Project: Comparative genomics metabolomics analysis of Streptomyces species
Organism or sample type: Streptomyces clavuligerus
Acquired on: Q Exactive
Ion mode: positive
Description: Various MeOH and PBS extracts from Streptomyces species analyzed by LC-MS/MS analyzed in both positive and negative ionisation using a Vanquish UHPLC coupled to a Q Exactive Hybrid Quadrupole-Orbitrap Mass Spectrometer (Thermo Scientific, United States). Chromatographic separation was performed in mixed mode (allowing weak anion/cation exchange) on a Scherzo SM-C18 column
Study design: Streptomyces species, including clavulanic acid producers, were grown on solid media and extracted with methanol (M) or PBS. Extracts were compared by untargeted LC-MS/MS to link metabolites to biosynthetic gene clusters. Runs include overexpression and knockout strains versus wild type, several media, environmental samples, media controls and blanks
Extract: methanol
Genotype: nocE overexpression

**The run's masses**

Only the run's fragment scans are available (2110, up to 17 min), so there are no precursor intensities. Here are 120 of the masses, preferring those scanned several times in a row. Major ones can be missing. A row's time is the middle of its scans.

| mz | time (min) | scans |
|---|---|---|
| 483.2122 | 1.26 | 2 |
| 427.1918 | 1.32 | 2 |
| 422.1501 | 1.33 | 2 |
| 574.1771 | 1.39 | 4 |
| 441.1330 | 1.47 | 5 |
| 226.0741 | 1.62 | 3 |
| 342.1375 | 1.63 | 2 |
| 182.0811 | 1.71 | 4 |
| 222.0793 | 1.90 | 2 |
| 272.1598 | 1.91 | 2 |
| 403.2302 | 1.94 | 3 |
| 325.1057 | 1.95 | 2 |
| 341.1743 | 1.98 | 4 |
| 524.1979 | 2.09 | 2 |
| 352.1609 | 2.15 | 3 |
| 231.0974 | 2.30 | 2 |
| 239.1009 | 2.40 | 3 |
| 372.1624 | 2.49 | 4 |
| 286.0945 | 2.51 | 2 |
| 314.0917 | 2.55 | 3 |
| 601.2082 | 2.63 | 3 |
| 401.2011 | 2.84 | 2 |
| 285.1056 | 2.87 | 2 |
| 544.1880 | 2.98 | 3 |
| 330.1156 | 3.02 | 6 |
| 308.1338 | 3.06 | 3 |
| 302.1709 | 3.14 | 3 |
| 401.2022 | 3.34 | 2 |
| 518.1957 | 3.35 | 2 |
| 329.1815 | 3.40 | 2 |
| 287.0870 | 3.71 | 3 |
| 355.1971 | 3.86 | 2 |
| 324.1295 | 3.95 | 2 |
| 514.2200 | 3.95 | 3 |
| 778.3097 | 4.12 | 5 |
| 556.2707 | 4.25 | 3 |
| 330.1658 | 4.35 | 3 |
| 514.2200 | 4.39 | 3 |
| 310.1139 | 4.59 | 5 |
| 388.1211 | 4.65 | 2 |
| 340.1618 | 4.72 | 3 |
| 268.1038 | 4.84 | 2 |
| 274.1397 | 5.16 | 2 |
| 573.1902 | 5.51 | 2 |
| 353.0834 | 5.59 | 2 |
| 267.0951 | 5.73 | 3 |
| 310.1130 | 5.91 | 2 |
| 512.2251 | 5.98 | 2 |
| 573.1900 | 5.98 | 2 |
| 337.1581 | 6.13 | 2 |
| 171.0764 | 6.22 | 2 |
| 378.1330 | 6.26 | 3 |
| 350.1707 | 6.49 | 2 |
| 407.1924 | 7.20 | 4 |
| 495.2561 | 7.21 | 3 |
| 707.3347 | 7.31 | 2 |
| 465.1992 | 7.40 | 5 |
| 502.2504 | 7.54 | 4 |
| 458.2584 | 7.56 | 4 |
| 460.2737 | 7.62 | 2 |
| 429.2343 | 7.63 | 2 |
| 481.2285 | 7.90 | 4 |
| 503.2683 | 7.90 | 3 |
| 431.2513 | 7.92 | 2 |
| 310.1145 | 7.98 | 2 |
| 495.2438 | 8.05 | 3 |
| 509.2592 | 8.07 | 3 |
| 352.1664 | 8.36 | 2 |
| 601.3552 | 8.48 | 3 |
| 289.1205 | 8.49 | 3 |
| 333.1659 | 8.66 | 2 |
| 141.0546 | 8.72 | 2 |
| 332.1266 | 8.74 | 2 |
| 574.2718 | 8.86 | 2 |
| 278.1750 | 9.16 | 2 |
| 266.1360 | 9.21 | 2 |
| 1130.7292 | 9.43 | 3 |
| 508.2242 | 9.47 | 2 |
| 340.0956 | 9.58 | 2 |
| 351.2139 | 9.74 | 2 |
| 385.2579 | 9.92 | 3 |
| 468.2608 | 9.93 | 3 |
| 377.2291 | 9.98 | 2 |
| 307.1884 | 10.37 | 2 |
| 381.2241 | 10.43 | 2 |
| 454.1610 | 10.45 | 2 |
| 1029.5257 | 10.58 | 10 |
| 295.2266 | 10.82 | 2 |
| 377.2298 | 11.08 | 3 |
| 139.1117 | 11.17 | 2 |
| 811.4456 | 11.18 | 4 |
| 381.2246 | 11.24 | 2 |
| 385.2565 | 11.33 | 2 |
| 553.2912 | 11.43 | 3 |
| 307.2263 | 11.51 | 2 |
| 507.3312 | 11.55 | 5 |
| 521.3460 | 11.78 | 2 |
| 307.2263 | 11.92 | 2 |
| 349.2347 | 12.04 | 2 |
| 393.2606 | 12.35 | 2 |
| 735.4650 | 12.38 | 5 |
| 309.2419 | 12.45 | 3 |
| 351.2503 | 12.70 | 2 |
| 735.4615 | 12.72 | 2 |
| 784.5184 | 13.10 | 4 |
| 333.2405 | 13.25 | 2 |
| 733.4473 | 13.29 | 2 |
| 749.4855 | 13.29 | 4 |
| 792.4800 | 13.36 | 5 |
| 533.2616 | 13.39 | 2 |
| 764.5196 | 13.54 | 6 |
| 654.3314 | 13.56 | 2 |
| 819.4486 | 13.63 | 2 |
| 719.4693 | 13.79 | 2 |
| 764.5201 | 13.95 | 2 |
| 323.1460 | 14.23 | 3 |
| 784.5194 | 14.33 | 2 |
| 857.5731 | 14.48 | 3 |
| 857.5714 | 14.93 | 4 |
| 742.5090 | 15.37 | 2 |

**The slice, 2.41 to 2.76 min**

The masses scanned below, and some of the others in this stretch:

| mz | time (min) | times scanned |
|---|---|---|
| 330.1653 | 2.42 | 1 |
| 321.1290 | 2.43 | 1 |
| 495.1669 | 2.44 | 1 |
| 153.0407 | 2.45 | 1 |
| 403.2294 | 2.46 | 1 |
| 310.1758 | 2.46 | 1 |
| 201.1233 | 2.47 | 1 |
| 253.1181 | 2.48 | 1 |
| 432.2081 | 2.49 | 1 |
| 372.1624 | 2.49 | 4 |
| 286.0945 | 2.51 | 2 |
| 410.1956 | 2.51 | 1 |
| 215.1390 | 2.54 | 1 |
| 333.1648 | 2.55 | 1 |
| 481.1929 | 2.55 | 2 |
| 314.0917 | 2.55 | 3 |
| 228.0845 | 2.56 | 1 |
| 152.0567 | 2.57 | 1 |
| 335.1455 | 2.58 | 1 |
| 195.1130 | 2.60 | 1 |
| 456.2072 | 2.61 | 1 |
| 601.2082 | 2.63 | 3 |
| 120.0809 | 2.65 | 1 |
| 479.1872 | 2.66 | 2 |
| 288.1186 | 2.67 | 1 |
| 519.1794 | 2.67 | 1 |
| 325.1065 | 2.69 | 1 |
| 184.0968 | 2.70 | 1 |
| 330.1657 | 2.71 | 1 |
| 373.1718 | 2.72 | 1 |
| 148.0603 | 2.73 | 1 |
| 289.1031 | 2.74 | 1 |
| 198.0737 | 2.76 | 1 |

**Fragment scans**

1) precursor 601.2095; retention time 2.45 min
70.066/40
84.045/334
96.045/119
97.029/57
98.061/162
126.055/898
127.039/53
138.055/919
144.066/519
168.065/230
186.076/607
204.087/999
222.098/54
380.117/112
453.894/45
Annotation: Tentatively beta-GlcpNAc-(1->4)-GlcpA-(1->3)-GlcpNAc, CC(=O)NC1C(OC2C(C(=O)O)OC(OC3C(O)C(CO)OC(O)C3NC(C)=O)C(O)C2O)OC(CO)C(O)C1O or a related isomer (C22H36N2O17, [M+H]+). Confidence 0.52. Likely class: Organooxygen compounds.

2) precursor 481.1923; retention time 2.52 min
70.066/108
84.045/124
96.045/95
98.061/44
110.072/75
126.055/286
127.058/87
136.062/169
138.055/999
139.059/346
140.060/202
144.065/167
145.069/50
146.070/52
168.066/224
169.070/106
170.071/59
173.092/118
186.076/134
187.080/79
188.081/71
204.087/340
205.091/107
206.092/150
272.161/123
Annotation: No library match. No confident formula. By mass alone: 168.066 C8H10NO3+, 138.055 C7H8NO2+, 136.062 C5H6N5+, 126.055 C6H8NO2+, 84.045 C4H6NO+.

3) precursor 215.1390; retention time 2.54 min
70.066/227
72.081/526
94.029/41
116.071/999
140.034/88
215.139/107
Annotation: Assigned ions: 116.071 C5H10NO2+, 72.081 C4H10N+, 70.066 C4H8N+. Likely Valylproline, CC(C)C(N)C(=O)N1CCCC1C(=O)O or a close isomer (C10H18N2O3, [M+H]+). Confidence 0.76. Likely class: Carboxylic acids and derivatives.

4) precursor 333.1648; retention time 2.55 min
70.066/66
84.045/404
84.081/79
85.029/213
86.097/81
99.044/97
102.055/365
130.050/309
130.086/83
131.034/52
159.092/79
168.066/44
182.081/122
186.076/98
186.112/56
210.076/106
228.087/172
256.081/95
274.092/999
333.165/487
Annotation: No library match. No confident formula. Losses from the precursor: C3H9N to 274.092. By mass alone: 130.050 C5H8NO3+, 102.055 C4H8NO2+, 99.044 C5H7O2+, 85.029 C4H5O2+, 84.045 C4H6NO+.

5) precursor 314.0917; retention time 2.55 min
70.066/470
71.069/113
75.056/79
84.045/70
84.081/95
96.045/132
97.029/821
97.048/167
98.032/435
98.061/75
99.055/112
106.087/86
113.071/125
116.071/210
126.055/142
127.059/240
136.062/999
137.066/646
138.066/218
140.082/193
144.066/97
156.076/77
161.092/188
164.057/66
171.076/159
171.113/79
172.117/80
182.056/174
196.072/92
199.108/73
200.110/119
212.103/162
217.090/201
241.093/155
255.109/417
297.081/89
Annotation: Tentatively 5'-Deoxy-5'-(methylsulfinyl)adenosine, C[S+]([O-])CC1OC(n2cnc3c(N)ncnc32)C(O)C1O or a related isomer (C11H15N5O4S, [M+H]+). Confidence 0.64. Likely class: 5'-deoxyribonucleosides. This scan alone may not settle the call.
Chance of each structure for C11H15N5O4S [M+H]+:
5'-Deoxy-5'-(methylsulfinyl)adenosine, C[S+]([O-])CC1OC(n2cnc3c(N)ncnc32)C(O)C1O, p=0.29
other, p=0.71

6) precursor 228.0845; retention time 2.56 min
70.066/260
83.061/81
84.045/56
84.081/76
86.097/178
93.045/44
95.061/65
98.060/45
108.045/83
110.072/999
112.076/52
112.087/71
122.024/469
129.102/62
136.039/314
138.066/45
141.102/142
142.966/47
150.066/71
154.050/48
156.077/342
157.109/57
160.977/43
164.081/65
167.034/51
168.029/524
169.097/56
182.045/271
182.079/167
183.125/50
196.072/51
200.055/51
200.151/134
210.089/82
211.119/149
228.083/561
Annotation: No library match. No confident formula. Losses from the precursor: CH2O2 to 182.079. By mass alone: 156.077 C6H10N3O2+, 110.072 C5H8N3+, 86.097 C5H12N+, 83.061 C4H7N2+, 70.066 C4H8N+.

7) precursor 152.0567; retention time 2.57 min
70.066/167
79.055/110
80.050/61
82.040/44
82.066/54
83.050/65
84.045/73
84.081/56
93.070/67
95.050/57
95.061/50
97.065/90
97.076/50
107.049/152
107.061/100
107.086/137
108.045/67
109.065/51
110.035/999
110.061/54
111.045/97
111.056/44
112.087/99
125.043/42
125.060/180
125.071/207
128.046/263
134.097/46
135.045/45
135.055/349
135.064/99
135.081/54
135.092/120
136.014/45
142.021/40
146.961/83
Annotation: Ion formula C5H6N5O+; adduct and structure open. Much of the strong signal is not assigned to this ion.

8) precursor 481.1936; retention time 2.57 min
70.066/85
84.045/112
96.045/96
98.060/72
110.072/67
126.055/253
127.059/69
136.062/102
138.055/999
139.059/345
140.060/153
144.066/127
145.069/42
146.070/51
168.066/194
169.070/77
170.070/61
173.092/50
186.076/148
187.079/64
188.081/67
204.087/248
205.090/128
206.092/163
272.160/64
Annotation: Tentatively (NAG)(NAM)-None, CC(=O)NC1C(OC2C(CO)OC(O)C(NC(C)=O)C2OC(C)C(=O)O)OC(CO)C(O)C1O or a related isomer (C19H32N2O13, [M+H-H2O]+). What was isolated is the M+2 isotope of that ion. Confidence 0.68.

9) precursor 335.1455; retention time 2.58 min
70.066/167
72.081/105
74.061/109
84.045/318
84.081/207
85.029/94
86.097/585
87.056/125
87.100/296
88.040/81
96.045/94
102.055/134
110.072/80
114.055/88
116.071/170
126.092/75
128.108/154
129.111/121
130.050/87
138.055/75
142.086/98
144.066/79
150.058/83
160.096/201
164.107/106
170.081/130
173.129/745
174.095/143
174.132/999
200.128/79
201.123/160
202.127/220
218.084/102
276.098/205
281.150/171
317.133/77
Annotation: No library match. No confident formula. By mass alone: 173.129 C8H17N2O2+, 116.071 C5H10NO2+, 86.097 C5H12N+, 84.081 C5H10N+, 84.045 C4H6NO+.

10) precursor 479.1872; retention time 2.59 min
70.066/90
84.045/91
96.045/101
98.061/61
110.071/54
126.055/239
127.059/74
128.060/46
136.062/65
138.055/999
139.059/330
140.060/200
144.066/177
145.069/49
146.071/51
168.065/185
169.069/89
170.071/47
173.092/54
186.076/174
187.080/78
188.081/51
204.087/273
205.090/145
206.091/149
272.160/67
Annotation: Fragment formulas: 204.087 C8H14NO5+, 138.055 C7H8NO2+. Likely (NAG)(NAM)-None, CC(=O)NC1C(OC2C(CO)OC(O)C(NC(C)=O)C2OC(C)C(=O)O)OC(CO)C(O)C1O or a close isomer (C19H32N2O13, [M+H-H2O]+). Confidence 0.77. Likely class: Organooxygen compounds.
Chance of each structure:
(NAG)(NAM)-None, CC(=O)NC1C(OC2C(CO)OC(O)C(NC(C)=O)C2OC(C)C(=O)O)OC(CO)C(O)C1O as [M+H-H2O]+, p=0.12
(NAG)(anNAM)-None, CC(=O)NC1C(OC2C3COC(O3)C(NC(C)=O)C2OC(C)C(=O)O)OC(CO)C(O)C1O as [M+H]+, p=0.04
other, p=0.84

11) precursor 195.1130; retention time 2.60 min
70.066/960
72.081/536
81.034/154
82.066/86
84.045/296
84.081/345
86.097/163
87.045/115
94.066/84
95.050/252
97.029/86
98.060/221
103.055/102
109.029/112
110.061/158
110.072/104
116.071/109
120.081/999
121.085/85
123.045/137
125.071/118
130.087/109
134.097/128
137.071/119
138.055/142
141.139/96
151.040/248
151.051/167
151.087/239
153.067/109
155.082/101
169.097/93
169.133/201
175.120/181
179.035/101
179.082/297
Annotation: Best ion formula, uncertain: C10H15N2O2+. This scan alone may not settle the call. Confidence 0.82.

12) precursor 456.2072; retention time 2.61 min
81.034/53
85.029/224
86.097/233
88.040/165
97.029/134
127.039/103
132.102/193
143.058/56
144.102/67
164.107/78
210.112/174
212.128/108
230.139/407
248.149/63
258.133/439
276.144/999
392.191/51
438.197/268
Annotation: Ion formula C18H34NO12+; adduct and structure open. Confidence 1.00.

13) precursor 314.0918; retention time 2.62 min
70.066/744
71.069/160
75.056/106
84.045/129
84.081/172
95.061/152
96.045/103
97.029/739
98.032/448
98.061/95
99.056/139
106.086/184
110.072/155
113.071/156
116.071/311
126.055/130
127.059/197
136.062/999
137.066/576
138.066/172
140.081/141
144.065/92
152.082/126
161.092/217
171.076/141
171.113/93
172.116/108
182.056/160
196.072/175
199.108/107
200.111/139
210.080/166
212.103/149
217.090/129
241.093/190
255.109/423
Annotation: Best ion formula, uncertain: C11H16N5O4S+. This scan alone may not settle the call. Confidence 0.68.

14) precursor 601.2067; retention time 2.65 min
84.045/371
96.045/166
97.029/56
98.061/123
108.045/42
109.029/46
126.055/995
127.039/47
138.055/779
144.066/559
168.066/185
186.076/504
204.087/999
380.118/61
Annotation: Assigned product ions: 204.087 C8H14NO5+, 126.055 C6H8NO2+. Tentatively beta-GlcpNAc-(1->4)-GlcpA-(1->3)-GlcpNAc, CC(=O)NC1C(OC2C(C(=O)O)OC(OC3C(O)C(CO)OC(O)C3NC(C)=O)C(O)C2O)OC(CO)C(O)C1O or a related isomer (C22H36N2O17, [M+H]+). Confidence 0.52. Likely class: Organooxygen compounds.

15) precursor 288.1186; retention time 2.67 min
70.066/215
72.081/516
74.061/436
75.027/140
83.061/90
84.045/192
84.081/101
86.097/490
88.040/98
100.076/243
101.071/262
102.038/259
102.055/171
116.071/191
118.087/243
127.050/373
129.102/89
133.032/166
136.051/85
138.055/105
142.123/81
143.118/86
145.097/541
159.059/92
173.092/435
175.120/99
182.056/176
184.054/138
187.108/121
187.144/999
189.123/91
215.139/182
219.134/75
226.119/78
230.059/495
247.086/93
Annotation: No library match. No confident formula. By mass alone: 173.092 C7H13N2O3+, 145.097 C6H13N2O2+, 86.097 C5H12N+, 74.061 C3H8NO+, 72.081 C4H10N+.

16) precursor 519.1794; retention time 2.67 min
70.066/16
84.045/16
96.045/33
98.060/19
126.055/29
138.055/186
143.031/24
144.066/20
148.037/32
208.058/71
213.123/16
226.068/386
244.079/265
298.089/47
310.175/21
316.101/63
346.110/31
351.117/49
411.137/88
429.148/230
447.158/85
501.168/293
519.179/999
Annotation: Likely (NAG)(NAM)-None, CC(=O)NC1C(OC2C(CO)OC(O)C(NC(C)=O)C2OC(C)C(=O)O)OC(CO)C(O)C1O (C19H32N2O13, [M+Na]+). Confidence 0.73. Likely class: Organooxygen compounds.
Chance of each structure for C19H32N2O13 [M+Na]+:
(NAG)(NAM)-None, CC(=O)NC1C(OC2C(CO)OC(O)C(NC(C)=O)C2OC(C)C(=O)O)OC(CO)C(O)C1O, p=0.73
CC(=O)NC(C=O)C(OC(C)C(=O)O)C(OC1OC(CO)C(O)C(O)C1NC(C)=O)C(O)CO, p=0.10
beta-MurNAc-(1->4)-GlcpNAc, CC(=O)NC1C(O)OC(CO)C(OC2OC(CO)C(O)C(OC(C)C(=O)O)C2NC(C)=O)C1O, p=0.03
other, p=0.14

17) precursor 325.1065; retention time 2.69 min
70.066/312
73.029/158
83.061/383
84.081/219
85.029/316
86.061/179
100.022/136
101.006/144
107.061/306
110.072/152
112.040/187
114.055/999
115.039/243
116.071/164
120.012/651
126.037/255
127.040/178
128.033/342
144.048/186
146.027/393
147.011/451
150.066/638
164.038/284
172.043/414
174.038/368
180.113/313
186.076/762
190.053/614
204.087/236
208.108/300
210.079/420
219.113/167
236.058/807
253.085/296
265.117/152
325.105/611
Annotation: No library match. No confident formula. By mass alone: 150.066 C7H8N3O+, 114.055 C5H8NO2+, 107.061 C6H7N2+, 85.029 C4H5O2+, 83.061 C4H7N2+.

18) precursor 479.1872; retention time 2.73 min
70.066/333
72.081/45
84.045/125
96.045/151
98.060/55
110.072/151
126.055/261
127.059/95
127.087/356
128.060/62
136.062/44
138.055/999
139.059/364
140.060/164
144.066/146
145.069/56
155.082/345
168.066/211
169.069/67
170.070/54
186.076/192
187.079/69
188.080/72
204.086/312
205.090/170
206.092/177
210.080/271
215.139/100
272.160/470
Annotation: Likely (NAG)(NAM)-None, CC(=O)NC1C(OC2C(CO)OC(O)C(NC(C)=O)C2OC(C)C(=O)O)OC(CO)C(O)C1O or a close isomer (C19H32N2O13, [M+H-H2O]+). Confidence 0.74. Likely class: Organooxygen compounds.
Chance of each structure:
(NAG)(NAM)-None, CC(=O)NC1C(OC2C(CO)OC(O)C(NC(C)=O)C2OC(C)C(=O)O)OC(CO)C(O)C1O as [M+H-H2O]+, p=0.12
(NAG)(anNAM)-None, CC(=O)NC1C(OC2C3COC(O3)C(NC(C)=O)C2OC(C)C(=O)O)OC(CO)C(O)C1O as [M+H]+, p=0.04
other, p=0.84

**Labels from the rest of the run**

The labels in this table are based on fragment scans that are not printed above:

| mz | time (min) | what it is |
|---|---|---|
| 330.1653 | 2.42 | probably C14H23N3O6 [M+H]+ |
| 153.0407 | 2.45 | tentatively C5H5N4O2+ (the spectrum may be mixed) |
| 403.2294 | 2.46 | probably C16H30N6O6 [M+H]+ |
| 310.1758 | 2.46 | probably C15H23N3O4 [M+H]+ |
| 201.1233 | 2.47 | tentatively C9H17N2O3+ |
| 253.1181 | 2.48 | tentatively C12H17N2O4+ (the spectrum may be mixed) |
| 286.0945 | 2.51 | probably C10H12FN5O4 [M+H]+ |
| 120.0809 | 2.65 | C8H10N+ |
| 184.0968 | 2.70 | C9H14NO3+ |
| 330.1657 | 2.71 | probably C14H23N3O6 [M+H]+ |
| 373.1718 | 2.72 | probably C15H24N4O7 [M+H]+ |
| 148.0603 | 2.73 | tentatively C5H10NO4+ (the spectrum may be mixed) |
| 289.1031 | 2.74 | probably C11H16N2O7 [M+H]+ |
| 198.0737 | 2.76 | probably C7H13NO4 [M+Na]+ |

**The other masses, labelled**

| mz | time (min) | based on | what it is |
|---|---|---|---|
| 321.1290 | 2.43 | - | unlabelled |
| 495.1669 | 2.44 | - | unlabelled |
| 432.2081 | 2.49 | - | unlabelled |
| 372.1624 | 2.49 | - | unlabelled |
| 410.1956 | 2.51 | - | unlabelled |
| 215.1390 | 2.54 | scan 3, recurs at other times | likely Valylproline or an isomer, C10H18N2O3 [M+H]+ (perhaps background, or a peak's tail) |
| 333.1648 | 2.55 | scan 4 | unlabelled |
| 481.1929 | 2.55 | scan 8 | perhaps an isotope peak of C19H31N2O12+ |
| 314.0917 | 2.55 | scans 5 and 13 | tentatively 5'-Deoxy-5'-(methylsulfinyl)adenosine or an isomer, C11H15N5O4S [M+H]+ |
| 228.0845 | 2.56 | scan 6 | unlabelled |
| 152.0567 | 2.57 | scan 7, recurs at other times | probably C5H6N5O+ (the spectrum may be mixed) (perhaps background, or a peak's tail) |
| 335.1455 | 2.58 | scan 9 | unlabelled |
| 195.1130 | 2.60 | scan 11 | tentatively C10H15N2O2+ |
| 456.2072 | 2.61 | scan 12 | C18H34NO12+ |
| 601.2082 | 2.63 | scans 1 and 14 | tentatively beta-GlcpNAc-(1->4)-GlcpA-(1->3)-GlcpNAc or an isomer, C22H36N2O17 [M+H]+ |
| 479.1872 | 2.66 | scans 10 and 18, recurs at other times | likely (NAG)(NAM)-None or an isomer, C19H32N2O13 [M+H-H2O]+ (perhaps background, or a peak's tail) |
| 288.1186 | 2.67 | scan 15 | unlabelled |
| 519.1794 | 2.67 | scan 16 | likely (NAG)(NAM)-None, C19H32N2O13 [M+Na]+ |
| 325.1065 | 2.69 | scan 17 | unlabelled |